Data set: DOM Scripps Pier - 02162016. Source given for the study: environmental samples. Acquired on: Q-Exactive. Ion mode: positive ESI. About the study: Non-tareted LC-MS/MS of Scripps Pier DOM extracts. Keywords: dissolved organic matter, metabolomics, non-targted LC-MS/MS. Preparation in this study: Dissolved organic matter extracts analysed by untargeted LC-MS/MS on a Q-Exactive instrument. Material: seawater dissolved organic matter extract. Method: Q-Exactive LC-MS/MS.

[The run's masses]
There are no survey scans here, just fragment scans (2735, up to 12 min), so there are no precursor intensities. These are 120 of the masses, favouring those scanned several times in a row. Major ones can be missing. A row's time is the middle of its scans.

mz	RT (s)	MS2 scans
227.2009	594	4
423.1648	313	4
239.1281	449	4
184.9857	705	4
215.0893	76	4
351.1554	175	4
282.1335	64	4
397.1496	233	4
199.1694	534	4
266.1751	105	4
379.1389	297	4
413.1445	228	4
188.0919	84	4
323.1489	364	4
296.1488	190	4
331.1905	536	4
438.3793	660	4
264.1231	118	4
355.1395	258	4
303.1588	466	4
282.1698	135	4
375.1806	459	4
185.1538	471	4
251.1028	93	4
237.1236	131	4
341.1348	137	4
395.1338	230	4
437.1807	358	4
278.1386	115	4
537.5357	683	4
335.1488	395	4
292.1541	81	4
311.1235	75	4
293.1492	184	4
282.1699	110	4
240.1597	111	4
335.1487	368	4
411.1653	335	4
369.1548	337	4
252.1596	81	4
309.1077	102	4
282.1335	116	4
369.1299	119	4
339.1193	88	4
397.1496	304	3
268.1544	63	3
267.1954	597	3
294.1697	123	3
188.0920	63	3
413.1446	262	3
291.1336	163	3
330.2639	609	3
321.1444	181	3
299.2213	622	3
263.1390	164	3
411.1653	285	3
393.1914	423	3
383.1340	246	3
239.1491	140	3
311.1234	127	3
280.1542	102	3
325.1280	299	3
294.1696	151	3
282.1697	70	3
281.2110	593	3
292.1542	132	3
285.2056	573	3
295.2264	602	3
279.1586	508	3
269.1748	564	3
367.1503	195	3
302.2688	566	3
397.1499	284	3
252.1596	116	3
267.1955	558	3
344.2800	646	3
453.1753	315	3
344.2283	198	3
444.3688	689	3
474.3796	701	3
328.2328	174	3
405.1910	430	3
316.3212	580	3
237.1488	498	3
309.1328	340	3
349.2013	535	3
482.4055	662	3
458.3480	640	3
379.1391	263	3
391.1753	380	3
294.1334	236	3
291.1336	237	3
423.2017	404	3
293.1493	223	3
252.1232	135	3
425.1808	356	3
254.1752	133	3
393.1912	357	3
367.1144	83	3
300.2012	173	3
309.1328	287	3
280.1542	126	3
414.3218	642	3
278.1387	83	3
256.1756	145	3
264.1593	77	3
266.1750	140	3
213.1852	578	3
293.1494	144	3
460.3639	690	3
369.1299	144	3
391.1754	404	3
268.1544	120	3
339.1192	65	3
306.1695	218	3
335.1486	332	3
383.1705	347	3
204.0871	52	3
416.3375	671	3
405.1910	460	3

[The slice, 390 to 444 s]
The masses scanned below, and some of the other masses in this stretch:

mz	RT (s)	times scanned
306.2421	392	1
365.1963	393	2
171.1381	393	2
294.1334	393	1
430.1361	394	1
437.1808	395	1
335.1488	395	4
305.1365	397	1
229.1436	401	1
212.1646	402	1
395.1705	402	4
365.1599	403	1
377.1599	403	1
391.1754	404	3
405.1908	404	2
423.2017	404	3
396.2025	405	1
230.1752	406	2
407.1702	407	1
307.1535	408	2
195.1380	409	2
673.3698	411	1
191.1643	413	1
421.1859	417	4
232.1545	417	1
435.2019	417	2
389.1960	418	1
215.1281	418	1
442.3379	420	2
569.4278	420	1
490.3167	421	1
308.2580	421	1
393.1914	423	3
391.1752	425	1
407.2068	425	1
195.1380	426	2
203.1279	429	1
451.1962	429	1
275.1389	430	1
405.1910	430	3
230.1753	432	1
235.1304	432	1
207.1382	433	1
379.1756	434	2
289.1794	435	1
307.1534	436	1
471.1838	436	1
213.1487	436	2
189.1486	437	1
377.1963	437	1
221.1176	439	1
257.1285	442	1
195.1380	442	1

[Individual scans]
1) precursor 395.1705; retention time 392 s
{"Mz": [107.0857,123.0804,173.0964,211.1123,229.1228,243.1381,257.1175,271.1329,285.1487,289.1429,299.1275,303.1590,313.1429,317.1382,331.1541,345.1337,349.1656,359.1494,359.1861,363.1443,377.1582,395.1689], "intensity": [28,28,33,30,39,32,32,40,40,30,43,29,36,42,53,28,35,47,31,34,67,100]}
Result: C20H27O8+; most likely C20H26O8 as [M+H]+. No structure assigned.
Peaks: 395.1689: C20H27O8+ precursor | 363.1443: C19H23O7+ (loss of CH4O) | 359.1494: C20H23O6+ (loss of 2 H2O) | 349.1656: C19H25O6+ (loss of CH2O2) | 345.1337: C19H21O6+ | 331.1541: C19H23O5+ (loss of CH2O2 + H2O) | 317.1382: C18H21O5+ (loss of C2H6O3) | 313.1429: C19H21O4+ | 303.1590: C18H23O4+ (loss of C2H4O4) | 299.1275: C18H19O4+ | 289.1429: C17H21O4+ | 285.1487: C18H21O3+ | 271.1329: C17H19O3+ | 257.1175: C16H17O3+ | 243.1381: C16H19O2+ | 229.1228: C15H17O2+ | 211.1123: C15H15O+ | 173.0964: C12H13O+ | 123.0804: C8H11O+ | 107.0857: C8H11+

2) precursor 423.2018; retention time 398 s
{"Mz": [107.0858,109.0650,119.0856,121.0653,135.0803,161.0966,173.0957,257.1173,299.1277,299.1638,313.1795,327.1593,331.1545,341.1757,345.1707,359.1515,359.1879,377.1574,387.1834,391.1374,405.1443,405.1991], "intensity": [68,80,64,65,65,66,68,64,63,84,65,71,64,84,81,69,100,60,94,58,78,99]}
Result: Best ion formula, uncertain: C22H31O8+. This scan alone may not settle the call.
Peaks: 345.1707: C20H25O5+ (loss of C2H6O3) | 341.1757: C21H25O4+ | 331.1545: C19H23O5+ (loss of C3H8O3) | 327.1593: C20H23O4+ | 313.1795: C20H25O3+ | 299.1638: C19H23O3+ | 257.1173: C16H17O3+ | 173.0957: C12H13O+ | 161.0966: C11H13O+ | 135.0803: C9H11O+ | 121.0653: C8H9O+ | 119.0856: C9H11+ | 109.0650: C7H9O+ | 107.0858: C8H11+

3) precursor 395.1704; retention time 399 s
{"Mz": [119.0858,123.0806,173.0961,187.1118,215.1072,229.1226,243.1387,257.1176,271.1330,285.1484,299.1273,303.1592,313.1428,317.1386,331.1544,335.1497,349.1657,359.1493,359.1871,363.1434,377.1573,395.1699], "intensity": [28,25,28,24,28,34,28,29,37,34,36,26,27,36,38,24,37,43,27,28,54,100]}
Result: C20H27O8+; most likely C20H26O8 as [M+H]+. No structure assigned.
Peaks: 395.1699: C20H27O8+ precursor | 363.1434: C19H23O7+ (loss of CH4O) | 359.1493: C20H23O6+ (loss of 2 H2O) | 349.1657: C19H25O6+ (loss of CH2O2) | 335.1497: C18H23O6+ (loss of C2H4O2) | 331.1544: C19H23O5+ (loss of CH2O2 + H2O) | 317.1386: C18H21O5+ (loss of C2H6O3) | 313.1428: C19H21O4+ | 303.1592: C18H23O4+ (loss of C2H4O4) | 299.1273: C18H19O4+ | 285.1484: C18H21O3+ | 271.1330: C17H19O3+ | 257.1176: C16H17O3+ | 243.1387: C16H19O2+ | 229.1226: C15H17O2+ | 215.1072: C14H15O2+ | 187.1118: C13H15O+ | 173.0961: C12H13O+ | 123.0806: C8H11O+ | 119.0858: C9H11+

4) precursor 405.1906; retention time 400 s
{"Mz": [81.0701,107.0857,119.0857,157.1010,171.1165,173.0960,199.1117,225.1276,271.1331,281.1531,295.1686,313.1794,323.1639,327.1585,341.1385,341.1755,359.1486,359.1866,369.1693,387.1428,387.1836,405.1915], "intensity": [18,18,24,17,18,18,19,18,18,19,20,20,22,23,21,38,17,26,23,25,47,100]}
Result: C22H29O7+; most likely C22H28O7 as [M+H]+. No structure assigned.
Peaks: 405.1915: C22H29O7+ precursor | 369.1693: C22H25O5+ (loss of 2 H2O) | 359.1866: C21H27O5+ (loss of CH2O2) | 359.1486: C20H23O6+ (loss of C2H6O) | 341.1755: C21H25O4+ (loss of CH2O2 + H2O) | 341.1385: C20H21O5+ | 327.1585: C20H23O4+ (loss of C2H6O3) | 323.1639: C21H23O3+ | 313.1794: C20H25O3+ (loss of C2H4O4) | 295.1686: C20H23O2+ | 281.1531: C19H21O2+ | 271.1331: C17H19O3+ | 225.1276: C16H17O+ | 199.1117: C14H15O+ | 173.0960: C12H13O+ | 171.1165: C13H15+ | 157.1010: C12H13+ | 119.0857: C9H11+ | 107.0857: C8H11+ | 81.0701: C6H9+

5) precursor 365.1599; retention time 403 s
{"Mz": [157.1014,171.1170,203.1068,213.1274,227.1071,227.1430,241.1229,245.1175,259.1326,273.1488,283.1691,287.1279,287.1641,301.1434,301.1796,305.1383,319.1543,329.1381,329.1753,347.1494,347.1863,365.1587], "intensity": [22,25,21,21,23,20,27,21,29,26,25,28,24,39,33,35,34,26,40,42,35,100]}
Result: C19H25O7+; most likely C19H24O7 as [M+H]+. No structure assigned.
Peaks: 365.1587: C19H25O7+ precursor | 347.1494: C19H23O6+ (loss of H2O) | 329.1381: C19H21O5+ (loss of 2 H2O) | 319.1543: C18H23O5+ (loss of CH2O2) | 305.1383: C17H21O5+ (loss of C2H4O2) | 301.1434: C18H21O4+ (loss of CH2O2 + H2O) | 287.1641: C18H23O3+ (loss of CH2O4) | 287.1279: C17H19O4+ (loss of C2H6O3) | 273.1488: C17H21O3+ (loss of C2H4O4) | 259.1326: C16H19O3+ | 245.1175: C15H17O3+ | 241.1229: C16H17O2+ | 227.1430: C16H19O+ | 227.1071: C15H15O2+ | 213.1274: C15H17O+ | 203.1068: C13H15O2+ | 171.1170: C13H15+ | 157.1014: C12H13+

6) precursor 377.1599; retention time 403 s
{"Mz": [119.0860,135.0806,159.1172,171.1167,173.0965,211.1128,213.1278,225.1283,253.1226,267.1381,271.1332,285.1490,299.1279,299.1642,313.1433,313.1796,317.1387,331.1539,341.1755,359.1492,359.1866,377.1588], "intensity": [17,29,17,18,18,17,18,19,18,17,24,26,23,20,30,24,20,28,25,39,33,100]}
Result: C20H25O7+; most likely C20H24O7 as [M+H]+. No structure assigned.
Peaks: 377.1588: C20H25O7+ precursor | 359.1492: C20H23O6+ (loss of H2O) | 331.1539: C19H23O5+ (loss of CH2O2) | 317.1387: C18H21O5+ (loss of C2H4O2) | 313.1433: C19H21O4+ (loss of CH2O2 + H2O) | 299.1642: C19H23O3+ (loss of CH2O4) | 299.1279: C18H19O4+ (loss of C2H6O3) | 285.1490: C18H21O3+ (loss of C2H4O4) | 271.1332: C17H19O3+ | 267.1381: C18H19O2+ | 253.1226: C17H17O2+ | 225.1283: C16H17O+ | 213.1278: C15H17O+ | 211.1128: C15H15O+ | 173.0965: C12H13O+ | 171.1167: C13H15+ | 159.1172: C12H15+ | 135.0806: C9H11O+ | 119.0860: C9H11+

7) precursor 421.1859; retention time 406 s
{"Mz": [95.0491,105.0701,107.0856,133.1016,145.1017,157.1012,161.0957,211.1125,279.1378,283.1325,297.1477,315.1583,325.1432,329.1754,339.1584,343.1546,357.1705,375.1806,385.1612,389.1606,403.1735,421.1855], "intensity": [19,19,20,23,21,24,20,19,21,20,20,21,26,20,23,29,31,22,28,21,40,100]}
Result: C22H29O8+; most likely C22H28O8 as [M+H]+. No structure assigned.
Structure candidates for C22H28O8 [M+H]+, most likely first: CC1CC12C(=O)C1=C(C(=O)C2O)C2(C)CCCC(C)(CC(=O)O)C2C(O)C1OC=O: 0.10 | none of these: 0.90
Peaks: 421.1855: C22H29O8+ precursor | 389.1606: C21H25O7+ (loss of CH4O) | 375.1806: C21H27O6+ (loss of CH2O2) | 357.1705: C21H25O5+ (loss of CH2O2 + H2O) | 343.1546: C20H23O5+ (loss of C2H6O3) | 339.1584: C21H23O4+ | 329.1754: C20H25O4+ (loss of C2H4O4) | 325.1432: C20H21O4+ | 315.1583: C19H23O4+ | 297.1477: C19H21O3+ | 283.1325: C18H19O3+ | 279.1378: C19H19O2+ | 211.1125: C15H15O+ | 161.0957: C11H13O+ | 157.1012: C12H13+ | 145.1017: C11H13+ | 133.1016: C10H13+ | 107.0856: C8H11+ | 105.0701: C8H9+ | 95.0491: C6H7O+

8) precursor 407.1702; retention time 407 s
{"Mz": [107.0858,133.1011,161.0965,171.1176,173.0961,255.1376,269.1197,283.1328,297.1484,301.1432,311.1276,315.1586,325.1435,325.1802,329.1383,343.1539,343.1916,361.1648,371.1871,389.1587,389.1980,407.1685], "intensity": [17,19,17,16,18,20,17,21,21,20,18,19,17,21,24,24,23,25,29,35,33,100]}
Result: C21H27O8+; most likely C21H26O8 as [M+H]+. No structure assigned.
Peaks: 407.1685: C21H27O8+ precursor | 389.1587: C21H25O7+ (loss of H2O) | 361.1648: C20H25O6+ (loss of CH2O2) | 343.1539: C20H23O5+ (loss of CH2O2 + H2O) | 329.1383: C19H21O5+ (loss of C2H6O3) | 325.1435: C20H21O4+ | 315.1586: C19H23O4+ (loss of C2H4O4) | 311.1276: C19H19O4+ | 301.1432: C18H21O4+ | 297.1484: C19H21O3+ | 283.1328: C18H19O3+ | 255.1376: C17H19O2+ | 173.0961: C12H13O+ | 171.1176: C13H15+ | 161.0965: C11H13O+ | 133.1011: C10H13+ | 107.0858: C8H11+

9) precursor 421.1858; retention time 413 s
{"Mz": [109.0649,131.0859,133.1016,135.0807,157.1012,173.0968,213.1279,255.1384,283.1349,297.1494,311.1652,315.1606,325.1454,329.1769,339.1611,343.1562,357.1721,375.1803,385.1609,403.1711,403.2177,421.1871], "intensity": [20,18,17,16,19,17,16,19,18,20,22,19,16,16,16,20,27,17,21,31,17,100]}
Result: C22H29O8+; most likely C22H28O8 as [M+H]+. No structure assigned.
Structure candidates for C22H28O8 [M+H]+, most likely first: CC1CC12C(=O)C1=C(C(=O)C2O)C2(C)CCCC(C)(CC(=O)O)C2C(O)C1OC=O: 0.10 | none of these: 0.90
Peaks: 421.1871: C22H29O8+ precursor | 375.1803: C21H27O6+ (loss of CH2O2) | 339.1611: C21H23O4+ | 325.1454: C20H21O4+ | 315.1606: C19H23O4+ | 311.1652: C20H23O3+ | 297.1494: C19H21O3+ | 255.1384: C17H19O2+ | 213.1279: C15H17O+ | 173.0968: C12H13O+ | 157.1012: C12H13+ | 135.0807: C9H11O+ | 133.1016: C10H13+ | 131.0859: C10H11+ | 109.0649: C7H9O+

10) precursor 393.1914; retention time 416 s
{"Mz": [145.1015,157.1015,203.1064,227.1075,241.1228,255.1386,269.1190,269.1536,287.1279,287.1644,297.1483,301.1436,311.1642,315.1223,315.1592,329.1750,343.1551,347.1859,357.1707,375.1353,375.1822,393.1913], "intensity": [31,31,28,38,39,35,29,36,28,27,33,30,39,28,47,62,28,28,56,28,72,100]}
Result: C21H29O7+; most likely C21H28O7 as [M+H]+. No structure assigned. Likely class: Prenol lipids.
Peaks: 393.1913: C21H29O7+ precursor | 375.1822: C21H27O6+ (loss of H2O) | 357.1707: C21H25O5+ (loss of 2 H2O) | 347.1859: C20H27O5+ (loss of CH2O2) | 343.1551: C20H23O5+ | 329.1750: C20H25O4+ (loss of CH2O2 + H2O) | 315.1592: C19H23O4+ (loss of C2H6O3) | 315.1223: C18H19O5+ | 311.1642: C20H23O3+ | 301.1436: C18H21O4+ (loss of C3H8O3) | 297.1483: C19H21O3+ | 287.1644: C18H23O3+ | 287.1279: C17H19O4+ | 269.1536: C18H21O2+ | 255.1386: C17H19O2+ | 241.1228: C16H17O2+ | 227.1075: C15H15O2+ | 203.1064: C13H15O2+ | 157.1015: C12H13+ | 145.1015: C11H13+

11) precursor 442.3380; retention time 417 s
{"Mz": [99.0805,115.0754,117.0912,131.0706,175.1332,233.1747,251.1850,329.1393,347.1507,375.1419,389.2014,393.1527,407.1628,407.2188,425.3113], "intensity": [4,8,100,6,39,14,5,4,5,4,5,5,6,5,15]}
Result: Likely PPG (7), CC(O)COC(C)COC(C)COC(C)COC(C)COC(C)COC(C)CO (C21H44O8, [M+NH4]+). Likely class: Organooxygen compounds.
Structure candidates for C21H44O8 [M+NH4]+, most likely first: PPG (7), CC(O)COC(C)COC(C)COC(C)COC(C)COC(C)COC(C)CO: 0.72 | CC(O)COCC(C)OCC(C)OCC(C)OCC(C)OCC(C)OCC(C)O: 0.04 | none of these: 0.24
Peaks: 425.3113: C21H45O8+ (loss of NH3) | 251.1850: C12H27O5+ | 233.1747: C12H25O4+ | 175.1332: C9H19O3+ | 131.0706: C6H11O3+ | 117.0912: C6H13O2+ | 115.0754: C6H11O2+ | 99.0805: C6H11O+

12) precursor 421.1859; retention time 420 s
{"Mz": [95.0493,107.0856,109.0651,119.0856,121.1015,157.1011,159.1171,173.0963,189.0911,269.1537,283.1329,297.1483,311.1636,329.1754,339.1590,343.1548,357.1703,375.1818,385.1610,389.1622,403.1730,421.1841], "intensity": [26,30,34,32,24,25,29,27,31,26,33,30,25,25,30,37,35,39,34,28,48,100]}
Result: C22H29O8+; most likely C22H28O8 as [M+H]+. No structure assigned.
Peaks: 421.1841: C22H29O8+ precursor | 375.1818: C21H27O6+ (loss of CH2O2) | 357.1703: C21H25O5+ (loss of CH2O2 + H2O) | 343.1548: C20H23O5+ (loss of C2H6O3) | 339.1590: C21H23O4+ | 329.1754: C20H25O4+ (loss of C2H4O4) | 311.1636: C20H23O3+ | 297.1483: C19H21O3+ | 283.1329: C18H19O3+ | 269.1537: C18H21O2+ | 189.0911: C12H13O2+ | 173.0963: C12H13O+ | 159.1171: C12H15+ | 157.1011: C12H13+ | 121.1015: C9H13+ | 119.0856: C9H11+ | 109.0651: C7H9O+ | 107.0856: C8H11+ | 95.0493: C6H7O+

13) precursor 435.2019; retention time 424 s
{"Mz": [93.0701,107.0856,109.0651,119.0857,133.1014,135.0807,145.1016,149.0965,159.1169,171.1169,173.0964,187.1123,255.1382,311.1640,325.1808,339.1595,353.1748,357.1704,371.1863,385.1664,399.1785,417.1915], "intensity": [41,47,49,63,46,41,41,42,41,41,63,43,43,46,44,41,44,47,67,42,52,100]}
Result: Best ion formula, uncertain: C23H31O8+.
Peaks: 417.1915: C23H29O7+ (loss of H2O) | 385.1664: C22H25O6+ | 371.1863: C22H27O5+ (loss of CH2O2 + H2O) | 357.1704: C21H25O5+ (loss of C2H6O3) | 353.1748: C22H25O4+ | 339.1595: C21H23O4+ | 325.1808: C21H25O3+ | 311.1640: C20H23O3+ | 255.1382: C17H19O2+ | 187.1123: C13H15O+ | 173.0964: C12H13O+ | 171.1169: C13H15+ | 159.1169: C12H15+ | 149.0965: C10H13O+ | 145.1016: C11H13+ | 135.0807: C9H11O+ | 133.1014: C10H13+ | 119.0857: C9H11+ | 109.0651: C7H9O+ | 107.0856: C8H11+ | 93.0701: C7H9+

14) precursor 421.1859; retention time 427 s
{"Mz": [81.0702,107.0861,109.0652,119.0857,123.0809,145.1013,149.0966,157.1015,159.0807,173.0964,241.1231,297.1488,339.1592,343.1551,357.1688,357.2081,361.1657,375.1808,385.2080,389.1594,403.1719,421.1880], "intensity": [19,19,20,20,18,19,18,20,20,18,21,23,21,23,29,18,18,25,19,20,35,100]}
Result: C22H29O8+; most likely C22H28O8 as [M+H]+. No structure assigned.
Structure candidates for C22H28O8 [M+H]+, most likely first: CC1CC12C(=O)C1=C(C(=O)C2O)C2(C)CCCC(C)(CC(=O)O)C2C(O)C1OC=O: 0.10 | none of these: 0.90
Peaks: 421.1880: C22H29O8+ precursor | 389.1594: C21H25O7+ (loss of CH4O) | 375.1808: C21H27O6+ (loss of CH2O2) | 361.1657: C20H25O6+ (loss of C2H4O2) | 357.1688: C21H25O5+ (loss of CH2O2 + H2O) | 343.1551: C20H23O5+ (loss of C2H6O3) | 339.1592: C21H23O4+ | 297.1488: C19H21O3+ | 241.1231: C16H17O2+ | 173.0964: C12H13O+ | 159.0807: C11H11O+ | 157.1015: C12H13+ | 149.0966: C10H13O+ | 145.1013: C11H13+ | 123.0809: C8H11O+ | 119.0857: C9H11+ | 109.0652: C7H9O+ | 107.0861: C8H11+ | 81.0702: C6H9+

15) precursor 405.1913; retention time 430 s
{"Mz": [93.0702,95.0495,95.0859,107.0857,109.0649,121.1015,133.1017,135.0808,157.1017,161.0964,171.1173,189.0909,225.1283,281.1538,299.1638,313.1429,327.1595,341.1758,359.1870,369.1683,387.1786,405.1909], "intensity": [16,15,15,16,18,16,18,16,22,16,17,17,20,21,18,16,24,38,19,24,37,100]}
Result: C22H29O7+; most likely C22H28O7 as [M+H]+. No structure assigned.
Peaks: 405.1909: C22H29O7+ precursor | 359.1870: C21H27O5+ (loss of CH2O2) | 341.1758: C21H25O4+ (loss of CH2O2 + H2O) | 327.1595: C20H23O4+ (loss of C2H6O3) | 313.1429: C19H21O4+ (loss of C3H8O3) | 299.1638: C19H23O3+ | 281.1538: C19H21O2+ | 225.1283: C16H17O+ | 189.0909: C12H13O2+ | 171.1173: C13H15+ | 161.0964: C11H13O+ | 157.1017: C12H13+ | 135.0808: C9H11O+ | 133.1017: C10H13+ | 121.1015: C9H13+ | 109.0649: C7H9O+ | 107.0857: C8H11+ | 95.0859: C7H11+ | 95.0495: C6H7O+ | 93.0702: C7H9+

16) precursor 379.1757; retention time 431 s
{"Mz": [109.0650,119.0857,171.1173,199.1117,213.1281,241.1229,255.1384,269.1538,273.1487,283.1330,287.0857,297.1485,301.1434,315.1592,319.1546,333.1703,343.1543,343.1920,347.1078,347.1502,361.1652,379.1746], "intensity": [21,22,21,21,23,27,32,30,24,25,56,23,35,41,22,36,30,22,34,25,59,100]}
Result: C20H27O7+; most likely C20H26O7 as [M+H]+. No structure assigned.
Peaks: 379.1746: C20H27O7+ precursor | 361.1652: C20H25O6+ (loss of H2O) | 347.1502: C19H23O6+ (loss of CH4O) | 343.1543: C20H23O5+ (loss of 2 H2O) | 333.1703: C19H25O5+ (loss of CH2O2) | 319.1546: C18H23O5+ (loss of C2H4O2) | 315.1592: C19H23O4+ (loss of CH2O2 + H2O) | 301.1434: C18H21O4+ (loss of C2H6O3) | 297.1485: C19H21O3+ | 283.1330: C18H19O3+ | 273.1487: C17H21O3+ | 269.1538: C18H21O2+ | 255.1384: C17H19O2+ | 241.1229: C16H17O2+ | 213.1281: C15H17O+ | 199.1117: C14H15O+ | 171.1173: C13H15+ | 119.0857: C9H11+ | 109.0650: C7H9O+

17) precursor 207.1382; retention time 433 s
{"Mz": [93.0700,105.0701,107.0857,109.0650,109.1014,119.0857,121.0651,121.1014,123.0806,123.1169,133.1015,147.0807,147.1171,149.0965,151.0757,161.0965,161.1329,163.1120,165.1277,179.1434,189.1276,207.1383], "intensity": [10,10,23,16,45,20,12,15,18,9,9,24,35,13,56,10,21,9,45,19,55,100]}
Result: Composition C13H19O2+; not identified further.
Peaks: 207.1383: C13H19O2+ precursor | 189.1276: C13H17O+ (loss of H2O) | 179.1434: C12H19O+ (loss of CO) | 165.1277: C11H17O+ (loss of C2H2O) | 163.1120: C11H15O+ (loss of C2H4O) | 161.1329: C12H17+ (loss of CH2O2) | 161.0965: C11H13O+ (loss of C2H6O) | 151.0757: C9H11O2+ (loss of C4H8) | 149.0965: C10H13O+ (loss of C3H6O) | 147.1171: C11H15+ (loss of C2H4O2) | 147.0807: C10H11O+ (loss of C3H8O) | 133.1015: C10H13+ (loss of C3H6O2) | 123.1169: C9H15+ (loss of C4H4O2) | 123.0806: C8H11O+ (loss of C5H8O) | 121.1014: C9H13+ (loss of C4H6O2) | 121.0651: C8H9O+ (loss of C5H10O) | 119.0857: C9H11+ (loss of C4H8O2) | 109.1014: C8H13+ (loss of C5H6O2) | 109.0650: C7H9O+ (loss of C6H10O) | 107.0857: C8H11+ | 105.0701: C8H9+ | 93.0700: C7H9+

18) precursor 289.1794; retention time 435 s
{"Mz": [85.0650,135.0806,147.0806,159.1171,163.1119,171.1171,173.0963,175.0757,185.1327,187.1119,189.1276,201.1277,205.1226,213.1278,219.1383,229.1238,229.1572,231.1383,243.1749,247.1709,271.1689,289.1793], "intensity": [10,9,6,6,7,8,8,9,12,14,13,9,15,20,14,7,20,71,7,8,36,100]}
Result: Composition C18H25O3+; not identified further.
Peaks: 289.1793: C18H25O3+ precursor | 271.1689: C18H23O2+ (loss of H2O) | 243.1749: C17H23O+ (loss of CH2O2) | 231.1383: C15H19O2+ (loss of C3H6O) | 219.1383: C14H19O2+ (loss of C4H6O) | 213.1278: C15H17O+ (loss of C3H8O2) | 205.1226: C13H17O2+ (loss of C5H8O) | 201.1277: C14H17O+ (loss of C4H8O2) | 189.1276: C13H17O+ | 187.1119: C13H15O+ | 185.1327: C14H17+ | 175.0757: C11H11O2+ | 173.0963: C12H13O+ | 171.1171: C13H15+ | 163.1119: C11H15O+ | 159.1171: C12H15+ | 147.0806: C10H11O+ | 135.0806: C9H11O+ | 85.0650: C5H9O+

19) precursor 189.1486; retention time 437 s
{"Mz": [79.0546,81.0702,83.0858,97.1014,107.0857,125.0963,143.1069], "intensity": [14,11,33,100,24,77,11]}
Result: C10H21O3+; most likely C10H20O3 as [M+H]+. No structure assigned. Likely class: Fatty Acyls.
Peaks: 143.1069: C8H15O2+ (loss of C2H6O) | 125.0963: C8H13O+ | 107.0857: C8H11+ | 97.1014: C7H13+ (loss of C3H8O3) | 83.0858: C6H11+ | 81.0702: C6H9+ | 79.0546: C6H7+

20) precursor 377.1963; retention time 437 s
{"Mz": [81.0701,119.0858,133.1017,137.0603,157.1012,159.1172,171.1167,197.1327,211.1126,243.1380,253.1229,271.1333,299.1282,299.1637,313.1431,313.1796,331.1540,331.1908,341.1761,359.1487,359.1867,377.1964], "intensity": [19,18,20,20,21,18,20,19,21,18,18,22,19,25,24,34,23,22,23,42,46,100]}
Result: C21H29O6+; most likely C21H28O6 as [M+H]+. No structure assigned. Likely class: Prenol lipids.
Peaks: 377.1964: C21H29O6+ precursor | 359.1867: C21H27O5+ (loss of H2O) | 341.1761: C21H25O4+ (loss of 2 H2O) | 331.1908: C20H27O4+ (loss of CH2O2) | 331.1540: C19H23O5+ (loss of C2H6O) | 313.1796: C20H25O3+ (loss of CH2O2 + H2O) | 313.1431: C19H21O4+ | 299.1637: C19H23O3+ (loss of C2H6O3) | 299.1282: C18H19O4+ | 271.1333: C17H19O3+ | 243.1380: C16H19O2+ | 211.1126: C15H15O+ | 197.1327: C15H17+ | 171.1167: C13H15+ | 159.1172: C12H15+ | 157.1012: C12H13+ | 137.0603: C8H9O2+ | 133.1017: C10H13+ | 119.0858: C9H11+ | 81.0701: C6H9+

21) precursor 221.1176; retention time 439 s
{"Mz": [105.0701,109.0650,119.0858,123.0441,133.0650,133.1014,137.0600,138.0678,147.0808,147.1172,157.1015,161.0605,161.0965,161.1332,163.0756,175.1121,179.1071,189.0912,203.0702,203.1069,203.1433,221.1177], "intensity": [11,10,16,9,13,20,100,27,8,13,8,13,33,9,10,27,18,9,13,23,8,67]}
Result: Composition C13H17O3+; not identified further.
Peaks: 221.1177: C13H17O3+ precursor | 203.1069: C13H15O2+ (loss of H2O) | 189.0912: C12H13O2+ (loss of CH4O) | 179.1071: C11H15O2+ (loss of C2H2O) | 175.1121: C12H15O+ (loss of CH2O2) | 163.0756: C10H11O2+ (loss of C3H6O) | 161.0965: C11H13O+ (loss of C2H4O2) | 161.0605: C10H9O2+ (loss of C3H8O) | 157.1015: C12H13+ (loss of CH2O2 + H2O) | 147.1172: C11H15+ (loss of C2H2O3) | 147.0808: C10H11O+ (loss of C3H6O2) | 138.0678: C8H10O2+• | 137.0600: C8H9O2+ (loss of C5H8O) | 133.1014: C10H13+ (loss of C3H4O3) | 133.0650: C9H9O+ (loss of C4H8O2) | 123.0441: C7H7O2+ (loss of C6H10O) | 119.0858: C9H11+ | 109.0650: C7H9O+ | 105.0701: C8H9+

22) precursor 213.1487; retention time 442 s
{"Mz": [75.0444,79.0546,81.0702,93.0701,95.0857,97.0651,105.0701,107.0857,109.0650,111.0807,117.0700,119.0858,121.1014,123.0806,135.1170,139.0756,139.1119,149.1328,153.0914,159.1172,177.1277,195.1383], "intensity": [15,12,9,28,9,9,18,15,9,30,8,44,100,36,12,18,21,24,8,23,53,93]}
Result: C12H21O3+; most likely C12H20O3 as [M+H]+. No structure assigned.
Peaks: 195.1383: C12H19O2+ (loss of H2O) | 177.1277: C12H17O+ (loss of 2 H2O) | 159.1172: C12H15+ (loss of 3 H2O) | 153.0914: C9H13O2+ (loss of C3H8O) | 149.1328: C11H17+ (loss of CH2O2 + H2O) | 139.1119: C9H15O+ (loss of C3H6O2) | 139.0756: C8H11O2+ (loss of C4H10O) | 135.1170: C10H15+ (loss of C2H6O3) | 123.0806: C8H11O+ (loss of C4H10O2) | 121.1014: C9H13+ (loss of C3H8O3) | 119.0858: C9H11+ | 117.0700: C9H9+ | 111.0807: C7H11O+ | 109.0650: C7H9O+ | 107.0857: C8H11+ | 105.0701: C8H9+ | 97.0651: C6H9O+ | 95.0857: C7H11+ | 93.0701: C7H9+ | 81.0702: C6H9+ | 79.0546: C6H7+ | 75.0444: C3H7O2+

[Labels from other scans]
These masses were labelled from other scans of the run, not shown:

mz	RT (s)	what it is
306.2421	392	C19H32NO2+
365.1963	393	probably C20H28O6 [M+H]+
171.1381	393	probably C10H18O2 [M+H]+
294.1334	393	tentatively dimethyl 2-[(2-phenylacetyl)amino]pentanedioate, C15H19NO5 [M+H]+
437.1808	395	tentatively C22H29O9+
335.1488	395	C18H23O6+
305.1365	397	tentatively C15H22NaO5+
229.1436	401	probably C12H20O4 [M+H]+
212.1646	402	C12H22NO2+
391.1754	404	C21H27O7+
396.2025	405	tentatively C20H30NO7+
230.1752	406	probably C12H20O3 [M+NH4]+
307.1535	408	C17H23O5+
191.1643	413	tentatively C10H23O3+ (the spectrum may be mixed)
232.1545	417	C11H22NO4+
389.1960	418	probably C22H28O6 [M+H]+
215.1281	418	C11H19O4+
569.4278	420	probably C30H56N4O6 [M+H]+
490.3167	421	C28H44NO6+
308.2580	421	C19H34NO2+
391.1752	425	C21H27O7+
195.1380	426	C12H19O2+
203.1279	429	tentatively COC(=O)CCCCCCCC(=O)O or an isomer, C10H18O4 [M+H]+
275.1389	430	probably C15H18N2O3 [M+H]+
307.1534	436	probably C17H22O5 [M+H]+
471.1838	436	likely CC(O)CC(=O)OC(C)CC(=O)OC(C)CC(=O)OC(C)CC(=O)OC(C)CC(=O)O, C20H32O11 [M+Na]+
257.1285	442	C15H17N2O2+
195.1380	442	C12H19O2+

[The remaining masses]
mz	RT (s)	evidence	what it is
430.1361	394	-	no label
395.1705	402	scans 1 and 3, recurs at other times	probably C20H26O8 [M+H]+ (perhaps background, or a peak's tail)
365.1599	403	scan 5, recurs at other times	probably C19H24O7 [M+H]+ (perhaps background, or a peak's tail)
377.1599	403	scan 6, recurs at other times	probably C20H24O7 [M+H]+ (perhaps background, or a peak's tail)
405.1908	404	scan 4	probably C22H28O7 [M+H]+
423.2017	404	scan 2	tentatively C22H31O8+
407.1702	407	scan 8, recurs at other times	probably C21H26O8 [M+H]+ (perhaps background, or a peak's tail)
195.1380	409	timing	probably [M+H-H2O]+ of the molecule that gives 230.1752 (C12H20O3)
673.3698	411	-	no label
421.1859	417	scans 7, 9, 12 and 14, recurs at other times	probably C22H28O8 [M+H]+ (perhaps background, or a peak's tail)
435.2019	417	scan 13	tentatively C23H31O8+
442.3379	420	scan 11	likely PPG (7), C21H44O8 [M+NH4]+, usually a lab contaminant
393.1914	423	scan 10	probably C21H28O7 [M+H]+
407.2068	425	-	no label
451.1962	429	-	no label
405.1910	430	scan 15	probably C22H28O7 [M+H]+
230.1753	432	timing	probably [M+NH4]+ of the molecule that gives 213.1487 (C12H20O3)
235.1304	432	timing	probably [M+Na]+ of the molecule that gives 213.1487 (C12H20O3)
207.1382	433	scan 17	C13H19O2+
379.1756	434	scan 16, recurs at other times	probably C20H26O7 [M+H]+ (perhaps background, or a peak's tail)
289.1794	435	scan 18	C18H25O3+
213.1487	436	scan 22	probably C12H20O3 [M+H]+
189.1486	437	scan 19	probably C10H20O3 [M+H]+
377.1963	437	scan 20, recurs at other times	probably C21H28O6 [M+H]+ (perhaps background, or a peak's tail)
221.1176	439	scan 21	C13H17O3+

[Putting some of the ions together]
- At 406 s, 2 masses probably come from one molecule, C12H20O3: 230.1752 [M+NH4]+ and 195.1380 [M+H-H2O]+.
- At 436 s, 3 masses probably come from one molecule, C12H20O3: 213.1487 [M+H]+, 235.1304 [M+Na]+ and 230.1753 [M+NH4]+.